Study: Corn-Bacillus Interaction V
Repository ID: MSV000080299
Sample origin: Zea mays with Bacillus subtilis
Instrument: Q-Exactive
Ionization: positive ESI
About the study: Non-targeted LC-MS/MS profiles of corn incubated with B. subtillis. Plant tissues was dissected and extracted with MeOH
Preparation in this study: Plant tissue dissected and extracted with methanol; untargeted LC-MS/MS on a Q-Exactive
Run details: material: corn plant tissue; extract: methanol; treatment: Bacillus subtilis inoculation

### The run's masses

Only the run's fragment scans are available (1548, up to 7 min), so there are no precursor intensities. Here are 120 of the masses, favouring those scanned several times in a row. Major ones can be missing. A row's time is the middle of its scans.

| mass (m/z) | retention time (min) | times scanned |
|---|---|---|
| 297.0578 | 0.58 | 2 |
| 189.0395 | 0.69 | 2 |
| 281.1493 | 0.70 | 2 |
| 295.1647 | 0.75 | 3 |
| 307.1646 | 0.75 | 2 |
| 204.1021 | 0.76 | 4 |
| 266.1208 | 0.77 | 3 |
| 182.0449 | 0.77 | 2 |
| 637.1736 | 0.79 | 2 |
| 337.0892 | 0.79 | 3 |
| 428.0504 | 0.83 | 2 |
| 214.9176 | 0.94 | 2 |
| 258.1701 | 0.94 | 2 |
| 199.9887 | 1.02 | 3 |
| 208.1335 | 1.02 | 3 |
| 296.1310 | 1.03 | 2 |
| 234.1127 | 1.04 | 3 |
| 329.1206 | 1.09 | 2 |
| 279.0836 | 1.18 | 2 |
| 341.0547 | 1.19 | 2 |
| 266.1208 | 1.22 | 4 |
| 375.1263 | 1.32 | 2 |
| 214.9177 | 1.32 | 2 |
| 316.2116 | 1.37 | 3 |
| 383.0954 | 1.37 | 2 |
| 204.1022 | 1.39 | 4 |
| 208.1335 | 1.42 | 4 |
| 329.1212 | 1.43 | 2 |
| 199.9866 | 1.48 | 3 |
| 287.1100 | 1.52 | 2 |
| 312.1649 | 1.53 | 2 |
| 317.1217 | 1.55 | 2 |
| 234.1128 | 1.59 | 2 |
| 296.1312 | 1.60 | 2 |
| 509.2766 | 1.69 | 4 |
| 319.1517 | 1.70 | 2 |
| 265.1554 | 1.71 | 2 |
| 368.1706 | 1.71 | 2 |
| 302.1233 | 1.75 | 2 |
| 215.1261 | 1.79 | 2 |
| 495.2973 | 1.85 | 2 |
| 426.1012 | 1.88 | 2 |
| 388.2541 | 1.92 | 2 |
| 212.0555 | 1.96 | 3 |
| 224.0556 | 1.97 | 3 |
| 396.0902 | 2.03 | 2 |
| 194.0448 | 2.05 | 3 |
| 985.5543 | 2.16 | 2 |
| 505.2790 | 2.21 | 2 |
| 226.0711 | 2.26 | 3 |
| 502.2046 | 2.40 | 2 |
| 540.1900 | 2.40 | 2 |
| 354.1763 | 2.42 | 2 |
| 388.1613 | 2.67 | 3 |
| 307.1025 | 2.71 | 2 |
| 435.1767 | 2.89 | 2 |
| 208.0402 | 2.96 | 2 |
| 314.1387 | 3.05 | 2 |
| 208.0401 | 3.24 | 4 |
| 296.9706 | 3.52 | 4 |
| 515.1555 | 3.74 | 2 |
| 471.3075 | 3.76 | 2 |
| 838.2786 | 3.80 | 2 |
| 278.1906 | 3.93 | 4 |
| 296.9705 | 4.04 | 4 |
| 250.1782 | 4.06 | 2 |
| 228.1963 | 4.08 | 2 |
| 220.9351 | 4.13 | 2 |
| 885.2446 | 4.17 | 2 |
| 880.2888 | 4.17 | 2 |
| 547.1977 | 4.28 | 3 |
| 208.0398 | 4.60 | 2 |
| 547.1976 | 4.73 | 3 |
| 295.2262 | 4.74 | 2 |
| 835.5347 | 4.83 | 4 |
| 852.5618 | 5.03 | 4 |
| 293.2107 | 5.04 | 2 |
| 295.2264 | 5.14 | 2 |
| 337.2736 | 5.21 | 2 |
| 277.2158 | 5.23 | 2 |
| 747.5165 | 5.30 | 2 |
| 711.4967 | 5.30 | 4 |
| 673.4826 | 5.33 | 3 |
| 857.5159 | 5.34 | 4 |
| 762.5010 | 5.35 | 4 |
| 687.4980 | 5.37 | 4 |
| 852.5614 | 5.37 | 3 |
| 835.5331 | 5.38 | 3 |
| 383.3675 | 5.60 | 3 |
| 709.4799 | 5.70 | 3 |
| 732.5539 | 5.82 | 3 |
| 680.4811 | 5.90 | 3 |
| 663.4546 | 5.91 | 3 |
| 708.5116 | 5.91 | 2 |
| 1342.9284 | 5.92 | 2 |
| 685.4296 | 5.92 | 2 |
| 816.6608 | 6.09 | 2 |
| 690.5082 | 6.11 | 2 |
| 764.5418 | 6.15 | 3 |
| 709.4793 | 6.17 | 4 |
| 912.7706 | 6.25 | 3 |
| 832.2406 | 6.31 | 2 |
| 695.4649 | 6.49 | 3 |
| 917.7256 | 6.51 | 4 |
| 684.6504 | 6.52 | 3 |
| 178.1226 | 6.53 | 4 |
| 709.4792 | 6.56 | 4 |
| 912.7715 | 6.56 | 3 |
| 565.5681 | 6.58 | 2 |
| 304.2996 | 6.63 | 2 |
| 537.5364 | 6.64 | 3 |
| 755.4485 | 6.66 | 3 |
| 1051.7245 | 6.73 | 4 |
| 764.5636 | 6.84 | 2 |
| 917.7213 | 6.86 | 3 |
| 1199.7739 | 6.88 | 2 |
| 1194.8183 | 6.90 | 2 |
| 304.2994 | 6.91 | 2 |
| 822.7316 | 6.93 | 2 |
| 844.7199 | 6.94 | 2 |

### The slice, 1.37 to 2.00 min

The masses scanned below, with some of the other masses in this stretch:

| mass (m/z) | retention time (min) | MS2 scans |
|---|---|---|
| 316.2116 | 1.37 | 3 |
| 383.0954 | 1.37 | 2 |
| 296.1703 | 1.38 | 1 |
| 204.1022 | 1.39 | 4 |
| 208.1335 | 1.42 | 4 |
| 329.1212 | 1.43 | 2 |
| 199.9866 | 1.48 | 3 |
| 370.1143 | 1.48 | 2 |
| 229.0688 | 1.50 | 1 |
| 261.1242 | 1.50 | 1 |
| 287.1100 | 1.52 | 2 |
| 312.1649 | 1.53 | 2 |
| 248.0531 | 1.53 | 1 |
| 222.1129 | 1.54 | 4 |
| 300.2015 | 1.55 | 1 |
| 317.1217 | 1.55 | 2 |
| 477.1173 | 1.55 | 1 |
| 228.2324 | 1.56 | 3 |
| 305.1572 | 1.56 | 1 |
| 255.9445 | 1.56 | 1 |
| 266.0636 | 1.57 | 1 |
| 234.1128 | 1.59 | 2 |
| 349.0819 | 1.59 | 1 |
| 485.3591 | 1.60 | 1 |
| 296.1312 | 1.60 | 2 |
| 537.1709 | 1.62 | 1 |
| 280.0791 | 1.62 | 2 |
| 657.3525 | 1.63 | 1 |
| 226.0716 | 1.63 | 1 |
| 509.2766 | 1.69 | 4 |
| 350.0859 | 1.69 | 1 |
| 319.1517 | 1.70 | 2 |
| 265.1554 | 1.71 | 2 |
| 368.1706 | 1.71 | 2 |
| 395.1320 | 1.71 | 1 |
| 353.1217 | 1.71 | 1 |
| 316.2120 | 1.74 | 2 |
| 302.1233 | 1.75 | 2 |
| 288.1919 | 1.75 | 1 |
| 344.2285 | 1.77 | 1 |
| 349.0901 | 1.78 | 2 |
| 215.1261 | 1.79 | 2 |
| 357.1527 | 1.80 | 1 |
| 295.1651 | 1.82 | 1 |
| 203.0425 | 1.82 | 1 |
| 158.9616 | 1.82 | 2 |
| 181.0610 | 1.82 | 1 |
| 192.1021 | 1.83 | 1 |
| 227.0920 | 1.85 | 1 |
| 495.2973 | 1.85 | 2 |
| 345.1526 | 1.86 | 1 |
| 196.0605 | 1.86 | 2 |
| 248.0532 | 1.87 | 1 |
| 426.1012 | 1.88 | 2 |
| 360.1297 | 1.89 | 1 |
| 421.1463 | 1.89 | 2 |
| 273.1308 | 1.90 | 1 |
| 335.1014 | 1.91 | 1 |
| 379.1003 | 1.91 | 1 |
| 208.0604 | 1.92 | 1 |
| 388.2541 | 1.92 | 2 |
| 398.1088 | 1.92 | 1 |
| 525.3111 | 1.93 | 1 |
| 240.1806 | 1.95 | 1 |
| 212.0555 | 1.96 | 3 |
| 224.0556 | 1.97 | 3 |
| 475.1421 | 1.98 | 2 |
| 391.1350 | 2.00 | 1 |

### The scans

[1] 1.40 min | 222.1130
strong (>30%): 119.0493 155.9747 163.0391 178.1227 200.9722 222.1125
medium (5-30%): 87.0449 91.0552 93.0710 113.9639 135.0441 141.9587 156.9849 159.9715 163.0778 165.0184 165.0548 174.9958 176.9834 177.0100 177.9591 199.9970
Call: Composition C12H16NO3+; not identified further.

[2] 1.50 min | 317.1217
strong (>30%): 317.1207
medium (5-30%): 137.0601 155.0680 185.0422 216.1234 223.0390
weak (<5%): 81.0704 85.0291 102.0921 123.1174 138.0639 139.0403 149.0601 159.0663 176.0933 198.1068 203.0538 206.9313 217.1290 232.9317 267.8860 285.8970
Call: Tentative composition C12H22NaO8+.
Peaks: m/z 317.1207 C12H22NaO8+ (precursor); m/z 185.0422 C6H10NaO5+; m/z 155.0680 C6H12NaO3+; m/z 149.0601 C9H9O2+; m/z 137.0601 C8H9O2+; m/z 123.1174 C9H15+; m/z 85.0291 C4H5O2+; m/z 81.0704 C6H9+

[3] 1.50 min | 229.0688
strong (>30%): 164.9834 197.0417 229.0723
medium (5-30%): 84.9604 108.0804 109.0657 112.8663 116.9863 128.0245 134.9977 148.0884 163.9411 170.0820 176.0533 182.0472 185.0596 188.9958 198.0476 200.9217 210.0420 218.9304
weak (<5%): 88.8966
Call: Tentative composition C8H14NaO6+. The call may need more than this one scan.

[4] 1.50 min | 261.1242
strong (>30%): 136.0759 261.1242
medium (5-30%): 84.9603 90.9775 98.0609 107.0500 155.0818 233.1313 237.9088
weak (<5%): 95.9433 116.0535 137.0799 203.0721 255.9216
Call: Likely cyclo(tyrosyl-prolyl), O=C1NC(Cc2ccc(O)cc2)C(=O)N2CCCC12 or a close isomer (C14H16N2O3, [M+H]+). A better scan would help confirm this.
Peaks: m/z 261.1242 C14H17N2O3+ (precursor); m/z 155.0818 C7H11N2O2+; m/z 136.0759 C8H10NO+; m/z 107.0500 C7H7O+; m/z 98.0609 C5H8NO+

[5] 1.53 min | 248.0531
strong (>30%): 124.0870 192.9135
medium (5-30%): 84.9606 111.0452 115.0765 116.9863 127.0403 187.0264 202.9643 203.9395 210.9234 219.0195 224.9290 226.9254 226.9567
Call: Likely inorganic or metal-containing ion.

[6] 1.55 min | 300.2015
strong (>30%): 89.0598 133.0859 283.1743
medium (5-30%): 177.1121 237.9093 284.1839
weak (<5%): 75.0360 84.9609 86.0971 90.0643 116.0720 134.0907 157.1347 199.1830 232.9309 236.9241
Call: C12H26O7, seen as [M+NH4]+; assigned to Hexaethylene glycol, OCCOCCOCCOCCOCCOCCO. Likely class: Organooxygen compounds.
Peaks: m/z 283.1743 C12H27O7+ (loss of NH3); m/z 133.0859 C6H13O3+ from *CCOCCOCCO; m/z 89.0598 C4H9O2+ from *CCOCCO
Possible structures for C12H26O7 [M+NH4]+ (probability): Hexaethylene glycol, OCCOCCOCCOCCOCCOCCO 0.92; other 0.08

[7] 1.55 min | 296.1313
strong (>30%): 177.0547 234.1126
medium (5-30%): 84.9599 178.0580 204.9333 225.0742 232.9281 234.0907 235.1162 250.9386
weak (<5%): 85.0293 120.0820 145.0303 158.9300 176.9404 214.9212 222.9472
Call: Formula candidates: C15H22NO3S+, score 0.09. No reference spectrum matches.

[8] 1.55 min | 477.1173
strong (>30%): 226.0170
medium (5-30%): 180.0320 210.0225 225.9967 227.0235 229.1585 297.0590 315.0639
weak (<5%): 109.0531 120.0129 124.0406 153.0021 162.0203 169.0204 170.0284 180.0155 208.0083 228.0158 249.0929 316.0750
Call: Ion C18H25N2O11S+, likely [M+H]+ of C18H24N2O11S; structure open.
Peaks: m/z 315.0639 C12H15N2O6S+; m/z 297.0590 C17H13O3S+; m/z 229.1585 C16H21O+; m/z 226.0170 C9H8NO4S+; m/z 210.0225 C9H8NO3S+

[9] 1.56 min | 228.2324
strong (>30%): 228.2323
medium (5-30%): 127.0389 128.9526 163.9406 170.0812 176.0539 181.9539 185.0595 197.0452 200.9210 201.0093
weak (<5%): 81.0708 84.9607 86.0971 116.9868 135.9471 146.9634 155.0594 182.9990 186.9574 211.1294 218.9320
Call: Tentative composition C14H30NO+. A better scan would help confirm this.

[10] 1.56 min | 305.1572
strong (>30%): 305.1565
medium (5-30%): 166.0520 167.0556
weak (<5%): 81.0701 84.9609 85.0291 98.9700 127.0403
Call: Comes out with scan 6, and the two masses fit one molecule, C12H26O7, as [M+NH4]+ there and [M+Na]+ here. [M+Na]+ of C12H26O7, probably Hexaethylene glycol, OCCOCCOCCOCCOCCOCCO. Likely class: Organooxygen compounds. This ion alone may not settle the call.
Peaks: m/z 305.1565 C12H26NaO7+ (precursor); m/z 167.0556 C5H11O6+; m/z 85.0291 C4H5O2+; m/z 81.0701 C6H9+

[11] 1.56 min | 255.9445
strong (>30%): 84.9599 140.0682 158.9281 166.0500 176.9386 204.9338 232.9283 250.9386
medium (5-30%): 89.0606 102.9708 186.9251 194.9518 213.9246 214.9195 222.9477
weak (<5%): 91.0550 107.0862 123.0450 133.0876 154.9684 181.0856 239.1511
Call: Likely inorganic or metal-containing ion.

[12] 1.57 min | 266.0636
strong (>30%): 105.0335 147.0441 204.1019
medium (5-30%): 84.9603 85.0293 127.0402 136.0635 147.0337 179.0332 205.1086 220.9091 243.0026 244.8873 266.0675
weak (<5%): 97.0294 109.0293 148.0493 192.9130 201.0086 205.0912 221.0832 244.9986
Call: Tentative composition C10H13NNaO6+. This ion alone may not settle the call.
Peaks: m/z 179.0332 C9H7O4+; m/z 147.0441 C9H7O2+; m/z 127.0402 C7H6NNa+•; m/z 105.0335 C7H5O+; m/z 85.0293 C4H5O2+

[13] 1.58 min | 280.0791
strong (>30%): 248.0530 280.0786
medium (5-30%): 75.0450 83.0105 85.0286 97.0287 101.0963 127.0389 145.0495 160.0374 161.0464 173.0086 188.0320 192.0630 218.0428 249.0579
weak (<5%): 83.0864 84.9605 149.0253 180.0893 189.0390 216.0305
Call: Tentative composition C11H15NNaO6+. A better scan would help confirm this.
Peaks: m/z 280.0786 C11H15NNaO6+ (precursor); m/z 248.0530 C10H11NNaO5+ (loss of CH4O); m/z 218.0428 C9H9NNaO4+ (loss of C2H6O2); m/z 192.0630 C8H11NNaO3+ (loss of C3H4O3); m/z 189.0390 C7H9O6+ (loss of C4H6NNa); m/z 188.0320 C8H7NNaO3+ (loss of C3H8O3); m/z 173.0086 C6H5O6+; m/z 161.0464 C9H7NO2+•; m/z 160.0374 C7H7NNaO2+; m/z 145.0495 C6H9O4+; m/z 127.0389 C6H7O3+; m/z 101.0963 C6H13O+; m/z 97.0287 C5H5O2+; m/z 85.0286 C4H5O2+; m/z 83.0864 C6H11+; m/z 83.0105 C2H4NaO2+; m/z 75.0450 C3H7O2+

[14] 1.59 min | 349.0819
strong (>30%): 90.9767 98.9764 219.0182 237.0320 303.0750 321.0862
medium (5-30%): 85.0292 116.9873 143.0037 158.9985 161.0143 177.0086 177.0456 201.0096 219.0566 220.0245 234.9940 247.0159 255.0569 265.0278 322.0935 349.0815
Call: Likely metal adduct ion.

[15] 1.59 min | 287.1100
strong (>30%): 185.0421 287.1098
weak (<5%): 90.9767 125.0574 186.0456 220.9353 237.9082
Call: Ion C11H20NaO7+, likely [M+Na]+ of C11H20O7; structure open.
Peaks: m/z 287.1098 C11H20NaO7+ (precursor); m/z 185.0421 C6H10NaO5+; m/z 125.0574 C5H10NaO2+
Possible structures for C11H20O7 [M+Na]+ (probability): CC(C)CC(=O)OC1OC(CO)C(O)C(O)C1O 0.15; CCC(C)C(=O)OC1OC(CO)C(O)C(O)C1O (in silico) 0.06; other 0.79

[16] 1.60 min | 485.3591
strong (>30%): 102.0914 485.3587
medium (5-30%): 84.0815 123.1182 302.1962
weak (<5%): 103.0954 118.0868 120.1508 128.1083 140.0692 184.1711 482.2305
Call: [M+H]+ of C26H48N2O6, probably CC1(C)CC(OC(=O)CCC(=O)OC2CC(C)(C)N(CCO)C(C)(C)C2)CC(C)(C)N1CCO.
Peaks: m/z 485.3587 C26H49N2O6+ (precursor); m/z 302.1962 C15H28NO5+ from *OC(=O)CCC(=O)OC1CC(C)(C)N(CCO)C(C)(C)C1; m/z 102.0914 C5H12NO+; m/z 84.0815 C5H10N+ tetrahydropyridinium (piperidine type)
Possible structures for C26H48N2O6 [M+H]+ (probability): CC1(C)CC(OC(=O)CCC(=O)OC2CC(C)(C)N(CCO)C(C)(C)C2)CC(C)(C)N1CCO 0.72; CCON1C(C)(C)CC(OC(=O)CCC(=O)OC2CC(C)(C)N(OCC)C(C)(C)C2)CC1(C)C 0.04; other 0.24

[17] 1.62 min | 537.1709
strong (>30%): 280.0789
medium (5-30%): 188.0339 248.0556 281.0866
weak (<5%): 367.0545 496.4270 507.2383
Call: Tentative composition C22H30N2NaO12+.
Peaks: m/z 281.0866 C10H17O9+; m/z 280.0789 C11H15NNaO6+; m/z 248.0556 C12H10NO5+; m/z 188.0339 C10H6NO3+

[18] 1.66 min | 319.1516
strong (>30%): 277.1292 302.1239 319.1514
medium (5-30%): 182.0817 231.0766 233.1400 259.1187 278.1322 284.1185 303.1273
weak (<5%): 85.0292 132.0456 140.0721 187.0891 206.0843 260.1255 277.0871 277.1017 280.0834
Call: Tentative composition C14H19N6O3+.
Peaks: m/z 319.1514 C14H19N6O3+ (precursor); m/z 302.1239 C14H16N5O3+ (loss of NH3); m/z 277.1292 C13H17N4O3+ (loss of CH2N2); m/z 259.1187 C13H15N4O2+ (loss of CH4N2O); m/z 233.1400 C12H17N4O+ (loss of C2H2N2O2); m/z 231.0766 C12H11N2O3+ (loss of C2H8N4); m/z 182.0817 C9H12NO3+

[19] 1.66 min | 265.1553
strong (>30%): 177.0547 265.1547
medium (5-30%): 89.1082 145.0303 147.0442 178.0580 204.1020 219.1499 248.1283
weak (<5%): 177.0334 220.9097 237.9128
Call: [M+H]+ of C14H20N2O3, probably Feruloylputrescine, COc1cc(C=CC(=O)NCCCCN)ccc1O.
Peaks: m/z 265.1547 C14H21N2O3+ (precursor); m/z 248.1283 C14H18NO3+ (loss of NH3); m/z 219.1499 C13H19N2O+ (loss of CH2O2); m/z 204.1020 C12H14NO2+ (loss of C2H7NO); m/z 177.0547 C10H9O3+ feruloyl acylium; m/z 147.0442 C9H7O2+ coumaroyl acylium; m/z 89.1082 C4H13N2+ from *NCCCCN
Possible structures for C14H20N2O3 [M+H]+ (probability): Feruloylputrescine, COc1cc(C=CC(=O)NCCCCN)ccc1O 0.83; COc1ccc(C=CC(=O)NCCCCN)cc1O 0.03; other 0.14

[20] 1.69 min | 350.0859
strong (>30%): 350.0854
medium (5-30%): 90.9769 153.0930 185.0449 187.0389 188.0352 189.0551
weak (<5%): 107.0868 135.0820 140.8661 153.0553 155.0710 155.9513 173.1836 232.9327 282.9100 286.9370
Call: Ion C14H17NNaO8+, likely [M+Na]+ of C14H17NO8; structure open. A better scan would help confirm this.
Peaks: m/z 350.0854 C14H17NNaO8+ (precursor); m/z 189.0551 C11H9O3+; m/z 188.0352 C10H6NO3+; m/z 187.0389 C11H7O3+; m/z 185.0449 C8H9O5+; m/z 155.0710 C8H11O3+; m/z 153.0553 C8H9O3+
Possible structures for C14H17NO8 [M+Na]+ (probability): HBOA + O-Hex, O=C1Nc2ccccc2OC1OC1OC(CO)C(O)C(O)C1O 0.28; O=C1Oc2ccccc2NC1OC1OC(CO)C(O)C(O)C1O 0.04; other 0.68

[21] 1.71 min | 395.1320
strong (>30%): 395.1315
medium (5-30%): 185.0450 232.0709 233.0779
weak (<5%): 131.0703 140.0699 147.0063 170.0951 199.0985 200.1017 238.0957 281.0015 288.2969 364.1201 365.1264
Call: Likely Syringin, COc1cc(C=CCO)cc(OC)c1OC1OC(CO)C(O)C(O)C1O or a close isomer (C17H24O9, [M+Na]+). Likely class: Organooxygen compounds.
Peaks: m/z 395.1315 C17H24NaO9+ (precursor); m/z 233.0779 C11H14NaO4+; m/z 232.0709 C11H13NaO4+•; m/z 185.0450 C8H9O5+; m/z 147.0063 C6H4NaO3+; m/z 131.0703 C6H11O3+

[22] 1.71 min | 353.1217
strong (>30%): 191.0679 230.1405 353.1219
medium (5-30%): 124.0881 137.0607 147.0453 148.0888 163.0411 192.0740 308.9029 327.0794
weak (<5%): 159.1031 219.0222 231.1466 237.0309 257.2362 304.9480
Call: Ion C15H22NaO8+, likely [M+Na]+ of C15H22O8; structure open. A better scan would help confirm this.
Peaks: m/z 353.1219 C15H22NaO8+ (precursor); m/z 191.0679 C9H12NaO3+; m/z 137.0607 C8H9O2+

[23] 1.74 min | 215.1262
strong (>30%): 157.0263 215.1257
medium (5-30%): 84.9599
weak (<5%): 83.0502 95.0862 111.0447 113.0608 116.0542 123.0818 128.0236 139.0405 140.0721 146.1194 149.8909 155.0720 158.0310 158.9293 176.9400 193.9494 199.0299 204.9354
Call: Tentative composition C9H20NaO4+. This ion alone may not settle the call.

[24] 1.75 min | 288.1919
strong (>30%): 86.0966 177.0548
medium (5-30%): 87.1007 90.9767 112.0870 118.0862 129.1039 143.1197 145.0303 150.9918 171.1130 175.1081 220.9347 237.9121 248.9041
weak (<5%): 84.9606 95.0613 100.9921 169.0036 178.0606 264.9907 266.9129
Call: Ion C13H26N3O4+, likely [M+H]+ of C13H25N3O4; structure open.
Peaks: m/z 175.1081 C7H15N2O3+; m/z 171.1130 C8H15N2O2+; m/z 118.0862 C5H12NO2+; m/z 112.0870 C5H10N3+; m/z 86.0966 C5H12N+
Possible structures for C13H25N3O4 [M+H]+ (probability): Leu-Gly-Val, CC(C)CC(N)C(=O)NCC(=O)NC(C(=O)O)C(C)C 0.32; Gly-Leu-Val, CC(C)CC(NC(=O)CN)C(=O)NC(C(=O)O)C(C)C 0.09; Ile-Gly-Val, CCC(C)C(N)C(=O)NCC(=O)NC(C(=O)O)C(C)C 0.08; other 0.51

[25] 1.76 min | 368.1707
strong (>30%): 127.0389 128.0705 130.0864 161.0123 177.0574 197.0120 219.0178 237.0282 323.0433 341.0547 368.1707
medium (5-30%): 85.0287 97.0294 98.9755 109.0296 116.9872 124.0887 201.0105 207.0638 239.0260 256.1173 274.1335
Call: Tentative composition C18H26NO7+. A better scan would help confirm this.

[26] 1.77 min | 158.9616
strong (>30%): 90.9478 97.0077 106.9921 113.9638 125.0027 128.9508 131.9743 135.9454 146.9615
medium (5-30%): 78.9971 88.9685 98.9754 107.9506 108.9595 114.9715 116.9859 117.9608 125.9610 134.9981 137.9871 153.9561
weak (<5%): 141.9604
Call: Likely salt cluster ion.

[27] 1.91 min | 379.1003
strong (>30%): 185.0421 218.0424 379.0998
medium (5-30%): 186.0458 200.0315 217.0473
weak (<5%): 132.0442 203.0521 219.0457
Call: Ion C16H20NaO9+, likely [M+Na]+ of C16H20O9; structure open.
Peaks: m/z 379.0998 C16H20NaO9+ (precursor); m/z 218.0424 C8H10O7+•; m/z 217.0473 C10H10NaO4+; m/z 185.0421 C6H10NaO5+
Possible structures for C16H20O9 [M+Na]+ (probability): Feruloyl Hexoside, COc1cc(C=CC(=O)OC2OC(CO)C(O)C(O)C2O)ccc1O 0.12; COc1ccc(C=CC(=O)OC2OC(CO)C(O)C(O)C2O)cc1O 0.03; other 0.85

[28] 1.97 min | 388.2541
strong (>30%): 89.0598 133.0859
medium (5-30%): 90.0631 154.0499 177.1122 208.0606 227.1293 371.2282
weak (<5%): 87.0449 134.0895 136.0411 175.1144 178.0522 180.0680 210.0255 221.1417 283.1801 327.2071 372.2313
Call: Composition C16H38NO9+; not identified further.
Peaks: m/z 371.2282 C16H35O9+ (loss of NH3); m/z 177.1122 C8H17O4+; m/z 154.0499 C7H8NO3+; m/z 133.0859 C6H13O3+; m/z 89.0598 C4H9O2+

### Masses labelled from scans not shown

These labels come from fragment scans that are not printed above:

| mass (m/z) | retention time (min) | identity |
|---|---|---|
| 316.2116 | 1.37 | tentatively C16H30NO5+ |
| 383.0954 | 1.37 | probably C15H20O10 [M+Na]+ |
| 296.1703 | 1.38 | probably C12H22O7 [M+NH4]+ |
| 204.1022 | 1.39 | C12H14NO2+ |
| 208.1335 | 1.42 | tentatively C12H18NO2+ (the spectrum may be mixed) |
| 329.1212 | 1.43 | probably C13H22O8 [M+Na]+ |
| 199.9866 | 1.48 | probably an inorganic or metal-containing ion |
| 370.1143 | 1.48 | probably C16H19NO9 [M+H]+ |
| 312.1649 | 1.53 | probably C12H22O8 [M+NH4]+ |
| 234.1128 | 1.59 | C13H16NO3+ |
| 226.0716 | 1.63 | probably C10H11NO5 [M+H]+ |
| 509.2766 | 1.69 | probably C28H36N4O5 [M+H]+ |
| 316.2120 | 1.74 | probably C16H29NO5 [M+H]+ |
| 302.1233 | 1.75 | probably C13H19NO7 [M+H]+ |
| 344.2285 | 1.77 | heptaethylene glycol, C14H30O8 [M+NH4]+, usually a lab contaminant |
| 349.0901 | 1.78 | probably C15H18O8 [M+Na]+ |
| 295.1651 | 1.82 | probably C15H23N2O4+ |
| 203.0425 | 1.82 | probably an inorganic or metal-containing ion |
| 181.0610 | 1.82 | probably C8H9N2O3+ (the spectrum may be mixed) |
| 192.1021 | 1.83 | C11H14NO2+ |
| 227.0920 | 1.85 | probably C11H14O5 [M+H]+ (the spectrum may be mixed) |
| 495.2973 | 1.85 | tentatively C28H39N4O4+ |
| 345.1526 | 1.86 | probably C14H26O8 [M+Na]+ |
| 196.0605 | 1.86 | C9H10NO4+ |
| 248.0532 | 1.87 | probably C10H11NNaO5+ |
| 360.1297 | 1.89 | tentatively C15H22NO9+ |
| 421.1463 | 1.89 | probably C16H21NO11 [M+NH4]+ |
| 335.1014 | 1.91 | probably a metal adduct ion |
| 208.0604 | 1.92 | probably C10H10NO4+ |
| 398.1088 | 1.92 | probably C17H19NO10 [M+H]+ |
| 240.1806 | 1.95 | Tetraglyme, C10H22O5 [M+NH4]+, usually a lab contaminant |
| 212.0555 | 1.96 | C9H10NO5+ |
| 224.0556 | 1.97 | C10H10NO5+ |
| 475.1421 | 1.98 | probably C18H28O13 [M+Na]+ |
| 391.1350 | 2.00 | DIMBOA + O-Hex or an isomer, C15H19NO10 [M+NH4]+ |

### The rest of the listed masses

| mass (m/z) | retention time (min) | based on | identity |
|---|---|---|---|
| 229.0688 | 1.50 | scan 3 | tentatively C8H14NaO6+ |
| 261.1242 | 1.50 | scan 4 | likely cyclo(tyrosyl-prolyl) or an isomer, C14H16N2O3 [M+H]+ |
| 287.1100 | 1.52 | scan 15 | probably C11H20O7 [M+Na]+ |
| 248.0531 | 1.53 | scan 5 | probably an inorganic or metal-containing ion |
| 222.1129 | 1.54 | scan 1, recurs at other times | probably C12H16NO3+ (perhaps background, or a peak's tail) |
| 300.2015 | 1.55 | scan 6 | Hexaethylene glycol, C12H26O7 [M+NH4]+, usually a lab contaminant |
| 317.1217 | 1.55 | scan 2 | tentatively C12H22NaO8+ |
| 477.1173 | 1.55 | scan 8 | probably C18H24N2O11S [M+H]+ |
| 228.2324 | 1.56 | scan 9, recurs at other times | tentatively C14H30NO+ (perhaps background, or a peak's tail) |
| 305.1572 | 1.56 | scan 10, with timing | probably [M+Na]+ of the molecule that gives 300.2015 (Hexaethylene glycol), usually a lab contaminant |
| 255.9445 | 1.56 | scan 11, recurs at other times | probably an inorganic or metal-containing ion (perhaps background, or a peak's tail) |
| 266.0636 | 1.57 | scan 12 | tentatively C10H13NNaO6+ |
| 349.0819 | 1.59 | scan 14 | probably a metal adduct ion |
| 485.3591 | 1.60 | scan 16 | likely CC1(C)CC(OC(=O)CCC(=O)OC2CC(C)(C)N(CCO)C(C)(C)C2)CC(C)(C)N1CCO, C26H48N2O6 [M+H]+, usually a lab contaminant |
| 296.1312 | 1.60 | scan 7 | unknown |
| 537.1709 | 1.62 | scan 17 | tentatively C22H30N2NaO12+ |
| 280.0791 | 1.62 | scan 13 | tentatively C11H15NNaO6+ |
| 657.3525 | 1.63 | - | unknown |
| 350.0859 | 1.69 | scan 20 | probably C14H17NO8 [M+Na]+ |
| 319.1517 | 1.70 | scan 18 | tentatively C14H19N6O3+ |
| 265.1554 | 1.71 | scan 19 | likely Feruloylputrescine, C14H20N2O3 [M+H]+ |
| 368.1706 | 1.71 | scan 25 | tentatively C18H26NO7+ |
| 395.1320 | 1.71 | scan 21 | likely Syringin or an isomer, C17H24O9 [M+Na]+ |
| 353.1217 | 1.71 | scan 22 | probably C15H22O8 [M+Na]+ |
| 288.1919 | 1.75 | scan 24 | probably C13H25N3O4 [M+H]+ |
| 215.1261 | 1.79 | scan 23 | tentatively C9H20NaO4+ |
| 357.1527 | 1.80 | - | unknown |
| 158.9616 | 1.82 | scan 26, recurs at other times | probably a salt cluster ion (perhaps background, or a peak's tail) |
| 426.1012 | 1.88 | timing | probably [M+Na]+ of the molecule that gives 421.1463 (C16H21NO11) |
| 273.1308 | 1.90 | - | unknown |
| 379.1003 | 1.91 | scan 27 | probably C16H20O9 [M+Na]+ |
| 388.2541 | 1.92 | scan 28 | C16H38NO9+ |
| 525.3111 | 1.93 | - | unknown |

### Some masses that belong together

- At 1.55 min, 2 masses probably come from one molecule, Hexaethylene glycol (C12H26O7), usually a lab contaminant: 300.2015 [M+NH4]+ and 305.1572 [M+Na]+.
- At 1.89 min, 2 masses probably come from one molecule, C16H21NO11: 421.1463 [M+NH4]+ and 426.1012 [M+Na]+.